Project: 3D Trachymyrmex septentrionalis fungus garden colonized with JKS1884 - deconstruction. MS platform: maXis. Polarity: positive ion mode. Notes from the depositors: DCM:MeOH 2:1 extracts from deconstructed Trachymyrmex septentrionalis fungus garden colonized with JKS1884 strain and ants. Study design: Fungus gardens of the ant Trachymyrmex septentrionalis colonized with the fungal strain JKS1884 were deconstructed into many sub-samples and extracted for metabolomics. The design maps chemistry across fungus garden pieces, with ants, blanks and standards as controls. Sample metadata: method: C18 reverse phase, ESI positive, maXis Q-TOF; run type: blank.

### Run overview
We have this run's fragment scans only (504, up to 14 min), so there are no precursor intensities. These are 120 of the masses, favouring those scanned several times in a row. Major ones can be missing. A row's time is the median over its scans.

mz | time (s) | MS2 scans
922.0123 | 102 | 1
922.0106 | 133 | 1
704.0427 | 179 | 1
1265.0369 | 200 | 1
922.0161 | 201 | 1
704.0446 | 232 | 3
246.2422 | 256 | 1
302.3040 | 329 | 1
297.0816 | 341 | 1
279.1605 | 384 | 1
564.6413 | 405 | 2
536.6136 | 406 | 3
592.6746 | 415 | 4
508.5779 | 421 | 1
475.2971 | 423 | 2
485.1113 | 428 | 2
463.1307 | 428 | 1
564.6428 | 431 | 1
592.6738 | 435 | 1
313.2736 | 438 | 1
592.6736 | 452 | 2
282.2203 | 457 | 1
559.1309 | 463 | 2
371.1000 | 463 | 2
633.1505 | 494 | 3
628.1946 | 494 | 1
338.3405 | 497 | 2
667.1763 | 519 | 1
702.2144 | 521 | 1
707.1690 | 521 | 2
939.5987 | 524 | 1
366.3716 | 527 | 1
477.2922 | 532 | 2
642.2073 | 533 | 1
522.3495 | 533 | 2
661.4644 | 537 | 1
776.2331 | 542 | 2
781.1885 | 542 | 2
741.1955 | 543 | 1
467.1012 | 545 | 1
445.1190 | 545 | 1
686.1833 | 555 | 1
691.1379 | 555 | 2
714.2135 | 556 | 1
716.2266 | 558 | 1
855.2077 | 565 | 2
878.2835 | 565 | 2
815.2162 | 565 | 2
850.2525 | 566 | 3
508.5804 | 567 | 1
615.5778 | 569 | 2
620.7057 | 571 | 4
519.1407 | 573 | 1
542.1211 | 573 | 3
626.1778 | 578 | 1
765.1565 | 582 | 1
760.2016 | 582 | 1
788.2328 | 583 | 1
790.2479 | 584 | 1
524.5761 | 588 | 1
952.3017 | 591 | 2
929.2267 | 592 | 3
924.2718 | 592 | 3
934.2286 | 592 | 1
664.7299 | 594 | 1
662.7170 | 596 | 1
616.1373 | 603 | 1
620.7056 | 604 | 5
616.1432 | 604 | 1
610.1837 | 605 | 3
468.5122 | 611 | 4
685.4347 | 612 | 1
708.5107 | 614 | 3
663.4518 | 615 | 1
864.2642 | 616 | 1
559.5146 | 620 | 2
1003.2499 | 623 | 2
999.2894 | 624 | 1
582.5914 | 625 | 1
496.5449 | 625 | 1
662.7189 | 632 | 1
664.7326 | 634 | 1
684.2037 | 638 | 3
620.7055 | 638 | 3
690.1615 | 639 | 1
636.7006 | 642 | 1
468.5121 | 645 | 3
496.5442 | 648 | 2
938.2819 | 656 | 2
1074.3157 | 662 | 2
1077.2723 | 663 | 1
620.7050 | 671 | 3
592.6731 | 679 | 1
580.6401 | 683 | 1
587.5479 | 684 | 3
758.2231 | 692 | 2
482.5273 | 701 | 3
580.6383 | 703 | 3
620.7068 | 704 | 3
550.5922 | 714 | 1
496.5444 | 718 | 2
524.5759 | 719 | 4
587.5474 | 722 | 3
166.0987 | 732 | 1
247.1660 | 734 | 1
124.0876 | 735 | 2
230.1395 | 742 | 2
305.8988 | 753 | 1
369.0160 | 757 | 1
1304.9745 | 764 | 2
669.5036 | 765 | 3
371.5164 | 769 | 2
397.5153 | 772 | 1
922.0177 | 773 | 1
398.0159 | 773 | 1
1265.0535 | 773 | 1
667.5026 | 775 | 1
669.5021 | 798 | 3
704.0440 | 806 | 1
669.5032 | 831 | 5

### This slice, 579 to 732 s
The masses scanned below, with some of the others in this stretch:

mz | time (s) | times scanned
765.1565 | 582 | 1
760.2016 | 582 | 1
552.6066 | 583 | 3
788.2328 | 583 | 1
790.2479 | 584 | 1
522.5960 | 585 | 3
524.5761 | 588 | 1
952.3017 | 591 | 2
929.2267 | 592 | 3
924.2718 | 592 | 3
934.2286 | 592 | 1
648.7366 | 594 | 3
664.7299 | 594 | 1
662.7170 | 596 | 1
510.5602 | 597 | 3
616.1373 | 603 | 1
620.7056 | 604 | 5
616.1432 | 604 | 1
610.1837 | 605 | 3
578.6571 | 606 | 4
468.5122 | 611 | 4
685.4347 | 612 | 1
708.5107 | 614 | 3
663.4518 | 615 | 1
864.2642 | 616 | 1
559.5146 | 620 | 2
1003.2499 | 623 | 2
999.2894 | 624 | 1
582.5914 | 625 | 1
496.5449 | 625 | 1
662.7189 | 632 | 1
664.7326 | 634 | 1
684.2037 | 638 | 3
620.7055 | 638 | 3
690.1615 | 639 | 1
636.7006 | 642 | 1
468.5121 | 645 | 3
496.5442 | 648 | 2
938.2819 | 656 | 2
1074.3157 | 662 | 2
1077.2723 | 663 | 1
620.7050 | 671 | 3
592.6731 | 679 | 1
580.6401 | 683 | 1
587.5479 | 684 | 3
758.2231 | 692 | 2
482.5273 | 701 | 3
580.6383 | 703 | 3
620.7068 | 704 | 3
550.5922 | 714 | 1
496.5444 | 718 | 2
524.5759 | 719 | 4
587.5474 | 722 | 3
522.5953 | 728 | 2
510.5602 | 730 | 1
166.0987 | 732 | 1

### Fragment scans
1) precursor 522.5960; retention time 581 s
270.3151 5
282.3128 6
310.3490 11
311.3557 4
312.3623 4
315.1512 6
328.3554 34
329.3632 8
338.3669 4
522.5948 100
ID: Ion formula probably C36H76N+.

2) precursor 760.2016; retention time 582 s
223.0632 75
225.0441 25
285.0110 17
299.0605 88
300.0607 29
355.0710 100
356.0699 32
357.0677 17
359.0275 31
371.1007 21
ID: Reads as siloxane background ion. (p = 0.95)

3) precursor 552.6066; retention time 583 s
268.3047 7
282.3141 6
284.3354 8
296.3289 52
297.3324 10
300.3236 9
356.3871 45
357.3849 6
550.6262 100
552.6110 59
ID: Ion formula probably C37H78NO+.

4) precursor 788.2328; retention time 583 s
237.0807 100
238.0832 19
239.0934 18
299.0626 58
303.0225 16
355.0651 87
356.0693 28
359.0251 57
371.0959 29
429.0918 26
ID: Reads as siloxane background ion. (p = 0.95)

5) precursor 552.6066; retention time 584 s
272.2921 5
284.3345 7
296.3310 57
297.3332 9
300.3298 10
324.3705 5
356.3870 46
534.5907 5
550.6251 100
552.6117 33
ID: Ion formula probably C37H78NO+.

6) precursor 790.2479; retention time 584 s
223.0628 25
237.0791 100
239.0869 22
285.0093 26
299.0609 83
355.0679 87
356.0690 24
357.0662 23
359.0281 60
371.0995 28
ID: Reads as siloxane background ion. (p = 0.95)

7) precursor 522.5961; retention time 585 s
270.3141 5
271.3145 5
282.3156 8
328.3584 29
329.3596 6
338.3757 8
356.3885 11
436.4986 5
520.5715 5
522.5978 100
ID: Ion formula probably C36H76N+.

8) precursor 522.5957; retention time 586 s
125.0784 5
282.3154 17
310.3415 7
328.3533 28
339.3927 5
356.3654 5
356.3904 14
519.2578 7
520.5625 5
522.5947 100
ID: Ion formula probably C36H76N+.

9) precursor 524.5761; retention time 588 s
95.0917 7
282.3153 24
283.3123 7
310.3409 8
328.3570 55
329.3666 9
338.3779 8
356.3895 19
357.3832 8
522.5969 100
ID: Ion formula probably C35H74NO+.

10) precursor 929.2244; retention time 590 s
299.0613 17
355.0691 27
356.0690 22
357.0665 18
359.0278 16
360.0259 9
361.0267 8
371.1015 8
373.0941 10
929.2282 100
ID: Reads as siloxane background ion. (p = 0.95)

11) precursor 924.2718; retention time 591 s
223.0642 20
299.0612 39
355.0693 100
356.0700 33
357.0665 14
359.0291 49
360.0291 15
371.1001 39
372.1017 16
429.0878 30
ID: Reads as siloxane background ion. (p = 0.95)

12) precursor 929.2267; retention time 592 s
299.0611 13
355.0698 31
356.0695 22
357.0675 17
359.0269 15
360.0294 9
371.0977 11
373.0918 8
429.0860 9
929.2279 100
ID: Reads as siloxane background ion. (p = 0.95)

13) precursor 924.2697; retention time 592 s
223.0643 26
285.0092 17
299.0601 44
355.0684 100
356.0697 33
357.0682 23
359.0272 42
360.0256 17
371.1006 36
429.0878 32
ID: Reads as siloxane background ion. (p = 0.95)

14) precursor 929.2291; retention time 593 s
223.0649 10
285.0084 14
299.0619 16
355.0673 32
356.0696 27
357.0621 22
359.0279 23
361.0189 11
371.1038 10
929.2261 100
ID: Reads as siloxane background ion. (p = 0.95)

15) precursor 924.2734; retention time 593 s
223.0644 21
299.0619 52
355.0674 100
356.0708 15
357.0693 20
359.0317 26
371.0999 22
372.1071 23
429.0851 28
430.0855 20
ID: Reads as siloxane background ion. (p = 0.95)

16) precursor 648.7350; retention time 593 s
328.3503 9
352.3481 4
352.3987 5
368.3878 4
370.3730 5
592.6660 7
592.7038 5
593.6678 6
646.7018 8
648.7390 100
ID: Ion formula probably C45H94N+. This scan alone may not settle the call.

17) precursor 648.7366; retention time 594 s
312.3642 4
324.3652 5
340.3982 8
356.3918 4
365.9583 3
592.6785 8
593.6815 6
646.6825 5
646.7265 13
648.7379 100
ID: Ion formula probably C45H94N+.

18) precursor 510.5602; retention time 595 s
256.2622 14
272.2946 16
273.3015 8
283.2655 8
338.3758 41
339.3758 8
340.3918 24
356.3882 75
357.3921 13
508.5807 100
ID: Ion formula probably C34H72NO+. This scan alone may not settle the call.

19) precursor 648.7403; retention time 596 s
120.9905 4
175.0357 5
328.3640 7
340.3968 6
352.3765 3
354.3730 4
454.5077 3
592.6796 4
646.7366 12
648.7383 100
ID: Ion formula probably C45H94N+. This scan alone may not settle the call.

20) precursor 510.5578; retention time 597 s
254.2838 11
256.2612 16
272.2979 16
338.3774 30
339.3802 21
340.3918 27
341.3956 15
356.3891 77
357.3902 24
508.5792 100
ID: Ion formula probably C34H72NO+. This scan alone may not settle the call.

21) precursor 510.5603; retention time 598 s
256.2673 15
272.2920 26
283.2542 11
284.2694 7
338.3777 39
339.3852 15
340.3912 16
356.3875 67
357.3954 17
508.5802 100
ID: Ion formula probably C34H72NO+. This scan alone may not settle the call.

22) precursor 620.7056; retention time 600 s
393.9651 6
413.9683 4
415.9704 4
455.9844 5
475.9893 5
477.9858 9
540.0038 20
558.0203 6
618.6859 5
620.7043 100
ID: Reads as inorganic or metal-containing ion. (p = 0.80)

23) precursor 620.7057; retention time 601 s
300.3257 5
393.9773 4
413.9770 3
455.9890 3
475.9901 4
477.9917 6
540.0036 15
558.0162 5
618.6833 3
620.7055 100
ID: Reads as inorganic or metal-containing ion. (p = 0.80)

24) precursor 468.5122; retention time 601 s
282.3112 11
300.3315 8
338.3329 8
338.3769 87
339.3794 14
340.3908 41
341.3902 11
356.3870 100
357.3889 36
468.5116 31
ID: Ion formula probably C31H66NO+.

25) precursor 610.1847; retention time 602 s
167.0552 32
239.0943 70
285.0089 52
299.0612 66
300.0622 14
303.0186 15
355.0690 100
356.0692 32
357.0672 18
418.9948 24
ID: Reads as siloxane background ion. This scan alone may not settle the call. (p = 0.93)

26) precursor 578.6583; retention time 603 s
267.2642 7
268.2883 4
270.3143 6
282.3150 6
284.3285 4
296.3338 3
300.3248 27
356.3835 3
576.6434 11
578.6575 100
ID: Ion formula probably C40H84N+.

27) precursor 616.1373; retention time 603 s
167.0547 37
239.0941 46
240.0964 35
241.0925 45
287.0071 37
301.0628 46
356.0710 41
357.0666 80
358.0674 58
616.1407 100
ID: Formula candidates: C20H31N3O17P+, score 0.17.

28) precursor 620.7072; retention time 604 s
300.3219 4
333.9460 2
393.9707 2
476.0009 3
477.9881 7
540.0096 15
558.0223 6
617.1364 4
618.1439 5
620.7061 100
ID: Reads as inorganic or metal-containing ion. (p = 0.80)

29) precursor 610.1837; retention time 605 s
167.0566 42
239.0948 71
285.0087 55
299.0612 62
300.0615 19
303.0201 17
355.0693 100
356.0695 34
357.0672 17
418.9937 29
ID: Reads as siloxane background ion. This scan alone may not settle the call. (p = 0.93)

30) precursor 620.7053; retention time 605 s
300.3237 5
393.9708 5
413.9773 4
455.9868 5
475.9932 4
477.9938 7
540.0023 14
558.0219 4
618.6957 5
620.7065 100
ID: Reads as inorganic or metal-containing ion. (p = 0.80)

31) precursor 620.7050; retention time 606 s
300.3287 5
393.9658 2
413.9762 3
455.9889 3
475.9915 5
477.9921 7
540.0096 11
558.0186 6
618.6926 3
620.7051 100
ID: Reads as inorganic or metal-containing ion. (p = 0.80)

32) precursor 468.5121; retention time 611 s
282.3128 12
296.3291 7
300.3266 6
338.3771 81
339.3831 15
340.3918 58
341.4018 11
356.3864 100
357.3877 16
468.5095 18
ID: Ion formula probably C31H66NO+.

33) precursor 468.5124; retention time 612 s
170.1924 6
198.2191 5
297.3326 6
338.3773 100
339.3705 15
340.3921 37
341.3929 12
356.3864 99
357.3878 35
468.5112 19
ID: Ion formula probably C31H66NO+.

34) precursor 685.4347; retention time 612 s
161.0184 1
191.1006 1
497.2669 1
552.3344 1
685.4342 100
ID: Ion formula probably C42H63NaO4P+. Another ion of the same compound would help confirm this.

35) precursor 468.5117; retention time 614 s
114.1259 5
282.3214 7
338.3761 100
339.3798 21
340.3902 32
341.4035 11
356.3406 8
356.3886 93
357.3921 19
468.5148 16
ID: Ion formula probably C31H66NO+.

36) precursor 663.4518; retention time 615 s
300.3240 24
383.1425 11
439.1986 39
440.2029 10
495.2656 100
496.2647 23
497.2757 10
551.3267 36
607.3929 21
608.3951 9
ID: [M+H]+ of C42H63O4P, probably Tris(2,4-di-tert-butylphenyl)phosphate, CC(C)(C)c1ccc(OP(=O)(Oc2ccc(C(C)(C)C)cc2C(C)(C)C)Oc2ccc(C(C)(C)C)cc2C(C)(C)C)c(C(C)(C)C)c1. (p = 0.81). Class: Organic phosphoric acids and derivatives.
Candidates for C42H63O4P [M+H]+, with the chance of each: 0.81 Tris(2,4-di-tert-butylphenyl)phosphate, CC(C)(C)c1ccc(OP(=O)(Oc2ccc(C(C)(C)C)cc2C(C)(C)C)Oc2ccc(C(C)(C)C)cc2C(C)(C)C)c(C(C)(C)C)c1; 0.19 something else
Peaks: 383.1425 C22H24O4P+; 495.2656 C30H40O4P+; 551.3267 C34H48O4P+; 607.3929 C38H56O4P+ (C4H8 lost)

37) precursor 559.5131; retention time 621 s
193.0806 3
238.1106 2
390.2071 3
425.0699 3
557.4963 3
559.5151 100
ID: Ion formula probably C34H68N2NaO2+. Another ion of the same compound would help confirm this.

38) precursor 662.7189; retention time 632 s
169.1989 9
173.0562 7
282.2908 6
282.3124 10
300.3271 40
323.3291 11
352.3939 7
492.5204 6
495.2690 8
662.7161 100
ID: Formula candidates: C45H92NO+, score 0.12.

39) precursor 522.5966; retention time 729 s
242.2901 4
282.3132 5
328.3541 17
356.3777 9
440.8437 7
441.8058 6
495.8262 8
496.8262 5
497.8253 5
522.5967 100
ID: Ion formula probably C36H76N+.

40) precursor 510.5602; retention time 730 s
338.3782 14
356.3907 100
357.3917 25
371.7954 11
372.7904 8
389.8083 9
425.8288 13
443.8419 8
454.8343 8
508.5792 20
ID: Ion formula probably C34H72NO+. (p = 0.78).
Peaks: 338.3782 C23H48N+; 356.3907 C23H50NO+

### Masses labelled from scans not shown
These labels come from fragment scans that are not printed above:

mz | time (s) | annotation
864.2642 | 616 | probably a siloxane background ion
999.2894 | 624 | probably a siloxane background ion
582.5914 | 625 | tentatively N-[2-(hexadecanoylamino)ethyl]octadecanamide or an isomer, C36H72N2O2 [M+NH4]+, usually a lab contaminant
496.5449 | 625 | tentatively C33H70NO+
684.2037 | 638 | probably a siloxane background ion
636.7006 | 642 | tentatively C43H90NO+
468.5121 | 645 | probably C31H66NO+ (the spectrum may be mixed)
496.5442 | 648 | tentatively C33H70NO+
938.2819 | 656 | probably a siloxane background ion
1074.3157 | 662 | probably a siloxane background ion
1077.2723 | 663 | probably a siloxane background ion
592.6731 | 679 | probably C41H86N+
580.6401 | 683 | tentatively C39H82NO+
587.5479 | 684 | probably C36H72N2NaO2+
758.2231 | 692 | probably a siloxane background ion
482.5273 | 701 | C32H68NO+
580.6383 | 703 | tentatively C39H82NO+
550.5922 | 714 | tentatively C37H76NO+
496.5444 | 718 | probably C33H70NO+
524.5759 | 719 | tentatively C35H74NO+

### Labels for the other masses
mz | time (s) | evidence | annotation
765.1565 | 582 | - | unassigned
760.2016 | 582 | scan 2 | probably a siloxane background ion
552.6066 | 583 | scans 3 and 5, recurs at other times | tentatively C37H78NO+ (perhaps background, or a peak's tail)
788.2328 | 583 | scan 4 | probably a siloxane background ion
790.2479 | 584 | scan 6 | probably a siloxane background ion
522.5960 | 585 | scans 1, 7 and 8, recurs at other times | tentatively C36H76N+ (perhaps background, or a peak's tail)
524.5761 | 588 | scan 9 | tentatively C35H74NO+
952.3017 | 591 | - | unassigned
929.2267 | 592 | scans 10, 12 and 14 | probably a siloxane background ion
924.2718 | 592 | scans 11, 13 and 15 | probably a siloxane background ion
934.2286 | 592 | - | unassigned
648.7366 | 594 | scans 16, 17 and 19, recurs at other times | tentatively C45H94N+ (perhaps background, or a peak's tail)
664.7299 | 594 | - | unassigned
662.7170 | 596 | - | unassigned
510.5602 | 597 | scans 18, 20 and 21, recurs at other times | tentatively C34H72NO+ (perhaps background, or a peak's tail)
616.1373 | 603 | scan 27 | unassigned
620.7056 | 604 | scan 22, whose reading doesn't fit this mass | unassigned
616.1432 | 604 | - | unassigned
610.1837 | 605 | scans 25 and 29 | probably a siloxane background ion
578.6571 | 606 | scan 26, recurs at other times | tentatively C40H84N+ (perhaps background, or a peak's tail)
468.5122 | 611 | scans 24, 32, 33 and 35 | tentatively C31H66NO+
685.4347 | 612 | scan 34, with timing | probably [M+Na]+ of the molecule that gives 663.4518 (likely Tris(2,4-di-tert-butylphenyl)phosphate), usually a lab contaminant
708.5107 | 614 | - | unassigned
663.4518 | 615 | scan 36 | likely Tris(2,4-di-tert-butylphenyl)phosphate, C42H63O4P [M+H]+, usually a lab contaminant
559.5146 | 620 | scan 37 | tentatively C34H68N2NaO2+
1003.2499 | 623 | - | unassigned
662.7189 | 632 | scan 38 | unassigned
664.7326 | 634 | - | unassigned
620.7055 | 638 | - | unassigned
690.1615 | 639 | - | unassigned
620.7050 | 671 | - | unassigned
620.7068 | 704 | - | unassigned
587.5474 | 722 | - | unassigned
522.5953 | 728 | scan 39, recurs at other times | tentatively C36H76N+ (perhaps background, or a peak's tail)
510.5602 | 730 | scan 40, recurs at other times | tentatively C34H72NO+ (perhaps background, or a peak's tail)
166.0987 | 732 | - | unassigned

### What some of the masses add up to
- At 615 s, 2 masses probably come from one molecule, likely Tris(2,4-di-tert-butylphenyl)phosphate (C42H63O4P), usually a lab contaminant: 663.4518 [M+H]+ and 685.4347 [M+Na]+.